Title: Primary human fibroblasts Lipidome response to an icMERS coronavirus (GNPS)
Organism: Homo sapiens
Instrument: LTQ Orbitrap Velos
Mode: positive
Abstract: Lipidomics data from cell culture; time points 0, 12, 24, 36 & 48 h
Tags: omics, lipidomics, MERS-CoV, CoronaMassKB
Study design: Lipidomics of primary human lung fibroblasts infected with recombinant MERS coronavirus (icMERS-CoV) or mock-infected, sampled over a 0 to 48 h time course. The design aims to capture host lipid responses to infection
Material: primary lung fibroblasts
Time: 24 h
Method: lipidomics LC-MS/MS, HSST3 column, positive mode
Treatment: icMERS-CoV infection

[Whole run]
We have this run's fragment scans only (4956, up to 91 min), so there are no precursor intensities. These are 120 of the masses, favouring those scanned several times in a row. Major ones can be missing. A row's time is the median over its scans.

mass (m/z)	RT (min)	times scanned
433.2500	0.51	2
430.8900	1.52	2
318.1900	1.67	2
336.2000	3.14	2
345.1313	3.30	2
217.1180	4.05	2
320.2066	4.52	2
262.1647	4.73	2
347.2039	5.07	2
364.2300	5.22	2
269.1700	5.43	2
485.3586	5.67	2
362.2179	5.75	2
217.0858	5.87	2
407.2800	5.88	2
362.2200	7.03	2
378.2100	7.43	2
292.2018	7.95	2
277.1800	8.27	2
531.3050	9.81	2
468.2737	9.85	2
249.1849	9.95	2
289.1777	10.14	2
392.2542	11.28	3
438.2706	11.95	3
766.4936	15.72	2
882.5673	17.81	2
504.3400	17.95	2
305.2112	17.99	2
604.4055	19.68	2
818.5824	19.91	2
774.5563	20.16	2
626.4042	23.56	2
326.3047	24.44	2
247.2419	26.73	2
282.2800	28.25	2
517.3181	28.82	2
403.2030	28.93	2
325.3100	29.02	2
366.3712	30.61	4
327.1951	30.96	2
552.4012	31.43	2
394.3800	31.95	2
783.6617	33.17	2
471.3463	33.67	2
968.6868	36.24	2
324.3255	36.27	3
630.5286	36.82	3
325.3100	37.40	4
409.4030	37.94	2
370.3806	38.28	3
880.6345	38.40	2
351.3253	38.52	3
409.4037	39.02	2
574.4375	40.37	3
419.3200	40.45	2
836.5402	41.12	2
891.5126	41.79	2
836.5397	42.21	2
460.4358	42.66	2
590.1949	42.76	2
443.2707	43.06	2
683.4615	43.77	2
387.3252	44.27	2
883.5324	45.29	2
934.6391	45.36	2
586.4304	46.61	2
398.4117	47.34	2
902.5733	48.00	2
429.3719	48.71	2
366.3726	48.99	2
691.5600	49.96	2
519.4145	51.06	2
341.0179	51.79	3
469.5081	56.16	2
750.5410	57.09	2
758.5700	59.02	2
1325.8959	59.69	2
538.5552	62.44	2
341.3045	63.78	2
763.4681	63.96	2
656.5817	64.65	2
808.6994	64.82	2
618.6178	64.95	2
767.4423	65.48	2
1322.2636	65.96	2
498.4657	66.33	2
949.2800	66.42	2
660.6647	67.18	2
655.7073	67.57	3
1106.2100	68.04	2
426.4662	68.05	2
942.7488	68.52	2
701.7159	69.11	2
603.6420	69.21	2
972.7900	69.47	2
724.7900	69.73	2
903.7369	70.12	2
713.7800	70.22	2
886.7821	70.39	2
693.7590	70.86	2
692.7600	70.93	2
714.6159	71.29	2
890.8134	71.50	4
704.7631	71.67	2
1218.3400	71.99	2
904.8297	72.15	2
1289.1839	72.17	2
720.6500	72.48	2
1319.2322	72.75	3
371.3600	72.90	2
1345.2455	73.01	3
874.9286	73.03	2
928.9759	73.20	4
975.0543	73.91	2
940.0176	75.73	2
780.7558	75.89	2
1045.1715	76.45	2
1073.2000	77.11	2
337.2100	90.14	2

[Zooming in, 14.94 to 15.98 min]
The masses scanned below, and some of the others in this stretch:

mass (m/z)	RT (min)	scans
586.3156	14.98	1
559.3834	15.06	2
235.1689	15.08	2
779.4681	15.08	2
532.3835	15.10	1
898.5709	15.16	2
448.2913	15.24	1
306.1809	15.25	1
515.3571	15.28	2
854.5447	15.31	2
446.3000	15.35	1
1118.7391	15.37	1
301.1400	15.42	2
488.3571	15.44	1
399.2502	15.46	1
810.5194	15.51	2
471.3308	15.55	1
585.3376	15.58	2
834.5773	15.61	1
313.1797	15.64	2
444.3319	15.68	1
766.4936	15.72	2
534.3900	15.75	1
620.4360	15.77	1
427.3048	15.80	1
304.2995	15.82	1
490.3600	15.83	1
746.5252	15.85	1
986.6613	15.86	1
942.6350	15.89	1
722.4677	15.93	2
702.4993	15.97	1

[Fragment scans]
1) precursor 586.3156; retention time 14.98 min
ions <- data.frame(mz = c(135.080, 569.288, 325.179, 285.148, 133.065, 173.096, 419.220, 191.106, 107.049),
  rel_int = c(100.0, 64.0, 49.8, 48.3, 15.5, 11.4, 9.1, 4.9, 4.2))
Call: Tentatively CC(C)(c1ccc(O)cc1)c1ccc(OCC(O)COc2ccc(C(C)(C)c3ccc(OCC4CO4)cc3)cc2)cc1 or a related isomer (C36H40O6, [M+NH4]+). (p = 0.50). Likely class: Benzene and substituted derivatives.
Possible structures for C36H40O6 [M+NH4]+ (probability): CC(C)(c1ccc(O)cc1)c1ccc(OCC(O)COc2ccc(C(C)(C)c3ccc(OCC4CO4)cc3)cc2)cc1 (0.22) | CC1(C)c2ccc(cc2)OCC(O)COc2ccc(cc2)C(C)(C)c2ccc(cc2)OCC(O)COc2ccc1cc2 (0.22) | not listed (0.56)
Assigned peaks: 107.049 C7H7O+ | 133.065 C9H9O+ | 135.080 C9H11O+ | 173.096 C12H13O+ | 191.106 C12H15O2+ | 285.148 C18H21O3+ | 325.179 C21H25O3+ | 419.220 C27H31O4+ loss of C9H13NO2 | 569.288 C36H41O6+ loss of NH3

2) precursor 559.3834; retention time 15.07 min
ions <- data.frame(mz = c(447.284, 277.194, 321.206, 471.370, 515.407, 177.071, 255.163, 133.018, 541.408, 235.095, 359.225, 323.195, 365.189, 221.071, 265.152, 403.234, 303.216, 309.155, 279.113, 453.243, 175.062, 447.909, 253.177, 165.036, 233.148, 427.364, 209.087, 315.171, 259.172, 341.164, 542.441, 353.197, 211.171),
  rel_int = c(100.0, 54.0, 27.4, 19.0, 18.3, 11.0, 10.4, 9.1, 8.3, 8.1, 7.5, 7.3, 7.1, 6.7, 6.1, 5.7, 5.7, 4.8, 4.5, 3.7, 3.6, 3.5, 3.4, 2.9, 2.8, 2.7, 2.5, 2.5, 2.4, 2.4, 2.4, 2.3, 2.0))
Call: Composition C30H55O9+; not identified further. A better scan would help confirm this. Much of the strong signal is not assigned to this ion.

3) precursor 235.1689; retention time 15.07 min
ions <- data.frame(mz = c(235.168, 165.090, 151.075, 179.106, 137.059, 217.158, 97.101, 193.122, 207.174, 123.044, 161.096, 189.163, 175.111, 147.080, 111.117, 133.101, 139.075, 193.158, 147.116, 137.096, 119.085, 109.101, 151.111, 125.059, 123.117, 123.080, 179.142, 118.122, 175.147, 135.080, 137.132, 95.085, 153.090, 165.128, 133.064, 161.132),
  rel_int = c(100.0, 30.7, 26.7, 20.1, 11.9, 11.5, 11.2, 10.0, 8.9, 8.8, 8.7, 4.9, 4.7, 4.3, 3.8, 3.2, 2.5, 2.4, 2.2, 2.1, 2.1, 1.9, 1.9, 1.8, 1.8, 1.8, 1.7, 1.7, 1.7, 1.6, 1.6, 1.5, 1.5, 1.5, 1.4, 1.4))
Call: Composition C15H23O2+; not identified further. (p = 1.00).
Assigned peaks: 95.085 C7H11+ loss of C8H12O2 | 97.101 C7H13+ loss of C8H10O2 | 109.101 C8H13+ loss of C7H10O2 | 111.117 C8H15+ loss of C7H8O2 | 119.085 C9H11+ loss of C6H12O2 | 123.044 C7H7O2+ loss of C8H16 | 123.080 C8H11O+ loss of C7H12O | 123.117 C9H15+ loss of C6H8O2 | 125.059 C7H9O2+ loss of C8H14 | 133.064 C9H9O+ loss of C6H14O | 133.101 C10H13+ loss of C5H10O2 | 135.080 C9H11O+ loss of C6H12O | 137.059 C8H9O2+ loss of C7H14 | 137.096 C9H13O+ loss of C6H10O | 137.132 C10H17+ loss of C5H6O2 | 139.075 C8H11O2+ loss of C7H12 | 147.080 C10H11O+ loss of C5H12O | 147.116 C11H15+ loss of C4H8O2 | 151.075 C9H11O2+ loss of C6H12 | 151.111 C10H15O+ loss of C5H8O | 153.090 C9H13O2+ loss of C6H10 | 161.096 C11H13O+ loss of C4H10O | 161.132 C12H17+ loss of C3H6O2 | 165.090 C10H13O2+ loss of C5H10 | 165.128 C11H17O+ loss of C4H6O | 175.111 C12H15O+ loss of C3H8O | 175.147 C13H19+ loss of C2H4O2 | 179.106 C11H15O2+ loss of C4H8 | 179.142 C12H19O+ loss of C3H4O | 189.163 C14H21+ loss of CH2O2 | 193.122 C12H17O2+ loss of C3H6 | 193.158 C13H21O+ loss of C2H2O | 207.174 C14H23O+ loss of CO | 217.158 C15H21O+ loss of H2O | 235.168 precursor

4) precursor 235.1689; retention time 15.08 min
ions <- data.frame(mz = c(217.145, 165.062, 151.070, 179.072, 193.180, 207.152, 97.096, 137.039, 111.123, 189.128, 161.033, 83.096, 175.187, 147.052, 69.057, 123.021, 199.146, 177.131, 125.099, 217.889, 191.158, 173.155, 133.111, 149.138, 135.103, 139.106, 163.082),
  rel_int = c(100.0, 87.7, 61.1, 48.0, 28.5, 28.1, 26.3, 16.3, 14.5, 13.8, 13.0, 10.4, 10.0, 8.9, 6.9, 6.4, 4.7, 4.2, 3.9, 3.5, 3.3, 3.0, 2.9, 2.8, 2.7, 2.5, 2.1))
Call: Composition C15H23O2+; not identified further. A better scan would help confirm this. Much of the strong signal is not assigned to this ion.

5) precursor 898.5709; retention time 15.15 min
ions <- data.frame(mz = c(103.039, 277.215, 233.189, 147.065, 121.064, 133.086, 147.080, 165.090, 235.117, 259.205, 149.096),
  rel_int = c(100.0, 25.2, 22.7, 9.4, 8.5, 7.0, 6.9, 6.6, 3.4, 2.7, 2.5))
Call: Likely formula C44H80O17 ([M+NH4]+, ion C44H84NO17+). (p = 0.97).
Possible structures for C44H80O17 [M+NH4]+ (probability): CCCCCCCCc1ccc(OCCOCCOCCOCCOCCOCCOCCOCCOCCOCCOCCOCCOCCOCCOCC(=O)O)cc1 (0.19) | CC(C)(C)CC(C)(C)c1ccc(OCCOCCOCCOCCOCCOCCOCCOCCOCCOCCOCCOCCOCCOCCOCC(=O)O)cc1 (in silico) (0.09) | not listed (0.72)
Assigned peaks: 103.039 C4H7O3+ | 121.064 C8H9O+ | 133.086 C6H13O3+ | 147.065 C6H11O4+ | 147.080 C10H11O+ | 165.090 C10H13O2+ | 233.189 C16H25O+ | 277.215 C18H29O2+

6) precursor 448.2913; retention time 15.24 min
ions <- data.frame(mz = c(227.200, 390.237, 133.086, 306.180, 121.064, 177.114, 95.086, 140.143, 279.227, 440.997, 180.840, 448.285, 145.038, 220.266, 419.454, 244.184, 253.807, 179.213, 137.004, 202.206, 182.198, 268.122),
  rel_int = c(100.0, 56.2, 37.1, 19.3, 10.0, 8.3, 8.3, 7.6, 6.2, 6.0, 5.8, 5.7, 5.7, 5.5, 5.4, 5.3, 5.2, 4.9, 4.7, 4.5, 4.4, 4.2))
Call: Fragments with one fitting formula: 140.143 C9H18N+, 95.086 C7H11+. Formula: undetermined. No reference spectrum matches.

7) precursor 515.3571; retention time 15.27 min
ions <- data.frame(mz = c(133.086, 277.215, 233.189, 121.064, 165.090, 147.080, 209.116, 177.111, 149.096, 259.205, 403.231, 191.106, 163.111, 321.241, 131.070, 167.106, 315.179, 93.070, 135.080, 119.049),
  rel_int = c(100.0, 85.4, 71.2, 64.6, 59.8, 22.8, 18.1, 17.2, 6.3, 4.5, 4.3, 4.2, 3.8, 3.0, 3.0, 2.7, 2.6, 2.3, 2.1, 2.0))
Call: Tentatively CC(C)(C)CC(C)(C)c1ccc(OCCOCCOCCOCCOCCOCCOCCO)cc1 or a related isomer (C28H50O8, [M+H]+). (p = 0.52). Likely class: Benzene and substituted derivatives.
Possible structures for C28H50O8 [M+H]+ (probability): CC(C)(C)CC(C)(C)c1ccc(OCCOCCOCCOCCOCCOCCOCCO)cc1 (0.39) | CCCCCCCCc1ccc(OCCOCCOCCOCCOCCOCCOCCO)cc1 (0.03) | not listed (0.58)
Assigned peaks: 121.064 C8H9O+ | 147.080 C10H11O+ | 149.096 C10H13O+ | 165.090 C10H13O2+ | 191.106 C12H15O2+ | 209.116 C12H17O3+ | 233.189 C16H25O+ | 259.205 C18H27O+ | 277.215 C18H29O2+ | 403.231 C20H35O8+ loss of C8H16

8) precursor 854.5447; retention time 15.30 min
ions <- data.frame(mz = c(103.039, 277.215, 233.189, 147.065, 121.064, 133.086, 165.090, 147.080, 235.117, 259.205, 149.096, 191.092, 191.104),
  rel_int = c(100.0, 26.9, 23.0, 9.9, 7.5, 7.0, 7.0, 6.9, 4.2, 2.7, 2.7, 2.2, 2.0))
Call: Tentatively CCCCCCCCc1ccc(OCCOCCOCCOCCOCCOCCOCCOCCOCCOCCOCCOCCOCCOCC(=O)O)cc1 or a related isomer (C42H76O16, [M+NH4]+). (p = 0.51).
Assigned peaks: 103.039 C4H7O3+ | 121.064 C8H9O+ | 133.086 C6H13O3+ | 147.065 C6H11O4+ | 147.080 C10H11O+ | 165.090 C10H13O2+ | 233.189 C16H25O+ | 235.117 C10H19O6+ | 277.215 C18H29O2+

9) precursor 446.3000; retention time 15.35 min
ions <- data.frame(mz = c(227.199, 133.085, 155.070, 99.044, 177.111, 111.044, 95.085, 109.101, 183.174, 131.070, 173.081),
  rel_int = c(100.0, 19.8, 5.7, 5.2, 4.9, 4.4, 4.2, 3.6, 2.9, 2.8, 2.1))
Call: Tentative formulas, best first: C25H40N3O4+ 0.25. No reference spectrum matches.

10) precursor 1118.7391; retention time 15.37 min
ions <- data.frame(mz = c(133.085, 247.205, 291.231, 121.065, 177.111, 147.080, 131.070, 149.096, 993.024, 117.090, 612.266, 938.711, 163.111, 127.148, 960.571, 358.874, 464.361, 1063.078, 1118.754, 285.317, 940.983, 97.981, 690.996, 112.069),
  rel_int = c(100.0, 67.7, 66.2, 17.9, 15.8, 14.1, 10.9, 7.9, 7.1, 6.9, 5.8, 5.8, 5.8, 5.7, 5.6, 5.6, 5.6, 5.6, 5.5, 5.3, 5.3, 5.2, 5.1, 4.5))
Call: Fragments with one fitting formula: 127.148 C9H19+, 121.065 C8H9O+. Formula: undetermined. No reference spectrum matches.

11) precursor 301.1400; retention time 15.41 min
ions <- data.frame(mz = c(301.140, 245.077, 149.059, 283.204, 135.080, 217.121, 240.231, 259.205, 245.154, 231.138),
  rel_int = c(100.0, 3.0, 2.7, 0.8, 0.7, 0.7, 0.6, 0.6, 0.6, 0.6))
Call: Ion formula probably C16H22NaO4+. (p = 0.84).
Assigned peaks: 135.080 C9H11O+ loss of C7H11NaO3 | 149.059 C9H9O2+ loss of C7H13NaO2 | 217.121 C14H17O2+ loss of C2H5NaO2 | 231.138 C15H19O2+ loss of CH3NaO2 | 245.077 C12H14NaO4+ loss of C4H8 | 301.140 precursor

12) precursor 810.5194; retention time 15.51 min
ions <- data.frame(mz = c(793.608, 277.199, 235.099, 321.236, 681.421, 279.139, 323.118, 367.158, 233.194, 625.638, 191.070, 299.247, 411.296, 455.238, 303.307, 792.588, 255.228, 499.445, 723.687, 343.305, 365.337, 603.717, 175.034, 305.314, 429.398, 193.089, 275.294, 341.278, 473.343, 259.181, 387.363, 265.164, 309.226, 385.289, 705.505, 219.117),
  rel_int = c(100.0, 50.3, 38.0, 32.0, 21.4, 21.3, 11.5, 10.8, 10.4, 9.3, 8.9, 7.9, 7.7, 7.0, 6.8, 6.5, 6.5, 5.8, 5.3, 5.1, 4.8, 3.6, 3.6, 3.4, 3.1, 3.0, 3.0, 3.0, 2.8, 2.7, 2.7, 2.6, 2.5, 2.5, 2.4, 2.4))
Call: Composition C40H76NO15+; not identified further. A better scan would help confirm this.

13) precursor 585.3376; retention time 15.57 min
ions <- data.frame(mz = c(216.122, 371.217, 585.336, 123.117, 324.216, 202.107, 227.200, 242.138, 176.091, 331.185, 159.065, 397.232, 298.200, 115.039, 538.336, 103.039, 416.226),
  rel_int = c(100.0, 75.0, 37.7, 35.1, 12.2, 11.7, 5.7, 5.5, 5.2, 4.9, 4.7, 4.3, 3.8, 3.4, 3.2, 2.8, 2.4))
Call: Fragments with one fitting formula: 123.117 C9H15+. Tentative formulas, best first: C29H49N2O10+ 0.09. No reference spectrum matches.

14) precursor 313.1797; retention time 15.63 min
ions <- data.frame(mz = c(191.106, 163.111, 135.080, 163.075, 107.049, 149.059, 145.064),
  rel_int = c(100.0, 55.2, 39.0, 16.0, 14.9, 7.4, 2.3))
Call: Composition C20H25O3+; not identified further. (p = 1.00).
Assigned peaks: 107.049 C7H7O+ | 135.080 C9H11O+ loss of C11H14O2 | 149.059 C9H9O2+ loss of C11H16O | 163.075 C10H11O2+ loss of C10H14O | 163.111 C11H15O+ loss of C9H10O2 | 191.106 C12H15O2+ loss of C8H10O

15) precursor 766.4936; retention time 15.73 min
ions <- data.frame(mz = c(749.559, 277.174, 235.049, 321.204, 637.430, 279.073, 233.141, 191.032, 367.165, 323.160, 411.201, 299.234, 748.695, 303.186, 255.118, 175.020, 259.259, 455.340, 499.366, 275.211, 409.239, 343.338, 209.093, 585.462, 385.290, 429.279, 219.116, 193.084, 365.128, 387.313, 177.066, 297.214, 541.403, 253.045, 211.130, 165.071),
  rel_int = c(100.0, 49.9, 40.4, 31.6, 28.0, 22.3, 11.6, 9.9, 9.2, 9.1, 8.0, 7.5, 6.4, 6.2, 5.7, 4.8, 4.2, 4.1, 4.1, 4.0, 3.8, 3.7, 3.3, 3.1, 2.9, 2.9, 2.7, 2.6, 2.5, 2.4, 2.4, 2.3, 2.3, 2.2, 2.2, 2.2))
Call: Composition C38H72NO14+; not identified further. A better scan would help confirm this. Much of the strong signal is not assigned to this ion.

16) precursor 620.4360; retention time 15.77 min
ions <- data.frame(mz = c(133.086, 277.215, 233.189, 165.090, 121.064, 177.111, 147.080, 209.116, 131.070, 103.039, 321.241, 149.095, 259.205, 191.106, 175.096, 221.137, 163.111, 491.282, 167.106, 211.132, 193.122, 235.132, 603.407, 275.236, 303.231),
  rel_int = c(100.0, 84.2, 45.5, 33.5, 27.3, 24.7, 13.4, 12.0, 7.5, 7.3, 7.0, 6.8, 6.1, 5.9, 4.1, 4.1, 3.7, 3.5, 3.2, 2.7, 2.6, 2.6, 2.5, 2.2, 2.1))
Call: Tentatively CCCCCCCCc1ccc(OCCOCCOCCOCCOCCOCCOCCOCCOCCO)cc1 or a related isomer (C32H58O10, [M+NH4]+). (p = 0.52). Likely class: Benzene and substituted derivatives.
Assigned peaks: 103.039 C4H7O3+ | 121.064 C8H9O+ | 131.070 C6H11O3+ | 133.086 C6H13O3+ | 147.080 C10H11O+ | 149.095 C10H13O+ | 165.090 C10H13O2+ | 175.096 C8H15O4+ | 177.111 C8H17O4+ | 191.106 C12H15O2+ | 209.116 C12H17O3+ | 221.137 C10H21O5+ | 233.189 C16H25O+ | 259.205 C18H27O+ | 277.215 C18H29O2+ | 321.241 C20H33O3+

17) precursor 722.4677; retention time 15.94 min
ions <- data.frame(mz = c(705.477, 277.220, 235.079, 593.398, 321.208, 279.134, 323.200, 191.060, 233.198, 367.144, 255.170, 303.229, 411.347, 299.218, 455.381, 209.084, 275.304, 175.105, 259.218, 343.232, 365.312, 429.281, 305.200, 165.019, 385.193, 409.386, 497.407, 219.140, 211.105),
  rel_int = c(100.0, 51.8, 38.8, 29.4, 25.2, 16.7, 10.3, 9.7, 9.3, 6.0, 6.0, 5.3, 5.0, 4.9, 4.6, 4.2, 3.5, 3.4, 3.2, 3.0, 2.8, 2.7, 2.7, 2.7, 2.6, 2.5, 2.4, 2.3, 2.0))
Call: Composition C36H68NO13+; not identified further. A better scan would help confirm this. Much of the strong signal is not assigned to this ion.

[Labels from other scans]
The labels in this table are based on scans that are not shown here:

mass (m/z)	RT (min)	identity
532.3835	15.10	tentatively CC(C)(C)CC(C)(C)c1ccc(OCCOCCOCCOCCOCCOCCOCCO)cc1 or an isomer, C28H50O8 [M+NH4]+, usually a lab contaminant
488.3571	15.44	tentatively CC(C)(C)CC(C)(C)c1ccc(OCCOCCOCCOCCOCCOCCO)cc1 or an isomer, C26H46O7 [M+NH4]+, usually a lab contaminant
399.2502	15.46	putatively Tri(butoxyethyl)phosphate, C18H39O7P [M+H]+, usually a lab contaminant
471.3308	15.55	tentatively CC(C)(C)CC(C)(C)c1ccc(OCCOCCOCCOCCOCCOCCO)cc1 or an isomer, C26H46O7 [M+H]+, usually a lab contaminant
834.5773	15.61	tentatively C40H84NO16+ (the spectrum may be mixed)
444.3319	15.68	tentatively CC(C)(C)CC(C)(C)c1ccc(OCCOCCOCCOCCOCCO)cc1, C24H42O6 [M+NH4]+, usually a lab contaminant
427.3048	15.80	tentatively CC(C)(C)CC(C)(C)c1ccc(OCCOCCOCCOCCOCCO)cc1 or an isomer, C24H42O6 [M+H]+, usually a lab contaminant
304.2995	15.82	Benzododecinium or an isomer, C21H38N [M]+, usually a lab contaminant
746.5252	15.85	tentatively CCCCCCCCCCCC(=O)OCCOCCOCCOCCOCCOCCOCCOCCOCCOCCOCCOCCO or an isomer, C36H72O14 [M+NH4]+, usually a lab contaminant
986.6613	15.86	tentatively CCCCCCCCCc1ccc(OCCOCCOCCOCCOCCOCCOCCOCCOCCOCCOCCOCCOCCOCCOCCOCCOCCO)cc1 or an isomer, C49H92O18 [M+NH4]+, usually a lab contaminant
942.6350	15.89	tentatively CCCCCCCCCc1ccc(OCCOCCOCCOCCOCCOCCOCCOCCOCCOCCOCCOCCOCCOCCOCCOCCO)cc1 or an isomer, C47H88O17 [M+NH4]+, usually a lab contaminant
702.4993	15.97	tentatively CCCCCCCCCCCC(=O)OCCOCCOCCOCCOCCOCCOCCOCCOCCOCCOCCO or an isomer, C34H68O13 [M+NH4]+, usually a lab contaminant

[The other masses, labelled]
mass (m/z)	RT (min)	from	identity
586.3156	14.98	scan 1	tentatively CC(C)(c1ccc(O)cc1)c1ccc(OCC(O)COc2ccc(C(C)(C)c3ccc(OCC4CO4)cc3)cc2)cc1 or an isomer, C36H40O6 [M+NH4]+, usually a lab contaminant
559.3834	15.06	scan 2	probably C30H55O9+ (the spectrum may be mixed)
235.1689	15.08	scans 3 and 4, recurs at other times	C15H23O2+ (perhaps background, or a peak's tail)
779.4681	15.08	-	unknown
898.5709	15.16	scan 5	probably C44H80O17 [M+NH4]+, in a PEG-type series, so probably a contaminant
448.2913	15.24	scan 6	unknown
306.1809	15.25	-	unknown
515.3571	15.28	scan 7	tentatively CC(C)(C)CC(C)(C)c1ccc(OCCOCCOCCOCCOCCOCCOCCO)cc1 or an isomer, C28H50O8 [M+H]+, usually a lab contaminant
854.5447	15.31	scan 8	tentatively CCCCCCCCc1ccc(OCCOCCOCCOCCOCCOCCOCCOCCOCCOCCOCCOCCOCCOCC(=O)O)cc1 or an isomer, C42H76O16 [M+NH4]+, usually a lab contaminant
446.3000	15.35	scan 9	unknown
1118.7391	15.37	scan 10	unknown
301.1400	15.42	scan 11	tentatively C16H22NaO4+
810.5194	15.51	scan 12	probably C40H76NO15+, in a PEG-type series, so probably a contaminant
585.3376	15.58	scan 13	unknown
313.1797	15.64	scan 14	C20H25O3+
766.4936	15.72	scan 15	probably C38H72NO14+ (the spectrum may be mixed), in a PEG-type series, so probably a contaminant
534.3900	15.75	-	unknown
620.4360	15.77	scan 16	tentatively CCCCCCCCc1ccc(OCCOCCOCCOCCOCCOCCOCCOCCOCCO)cc1 or an isomer, C32H58O10 [M+NH4]+, usually a lab contaminant
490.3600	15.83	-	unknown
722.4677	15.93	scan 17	probably C36H68NO13+ (the spectrum may be mixed), in a PEG-type series, so probably a contaminant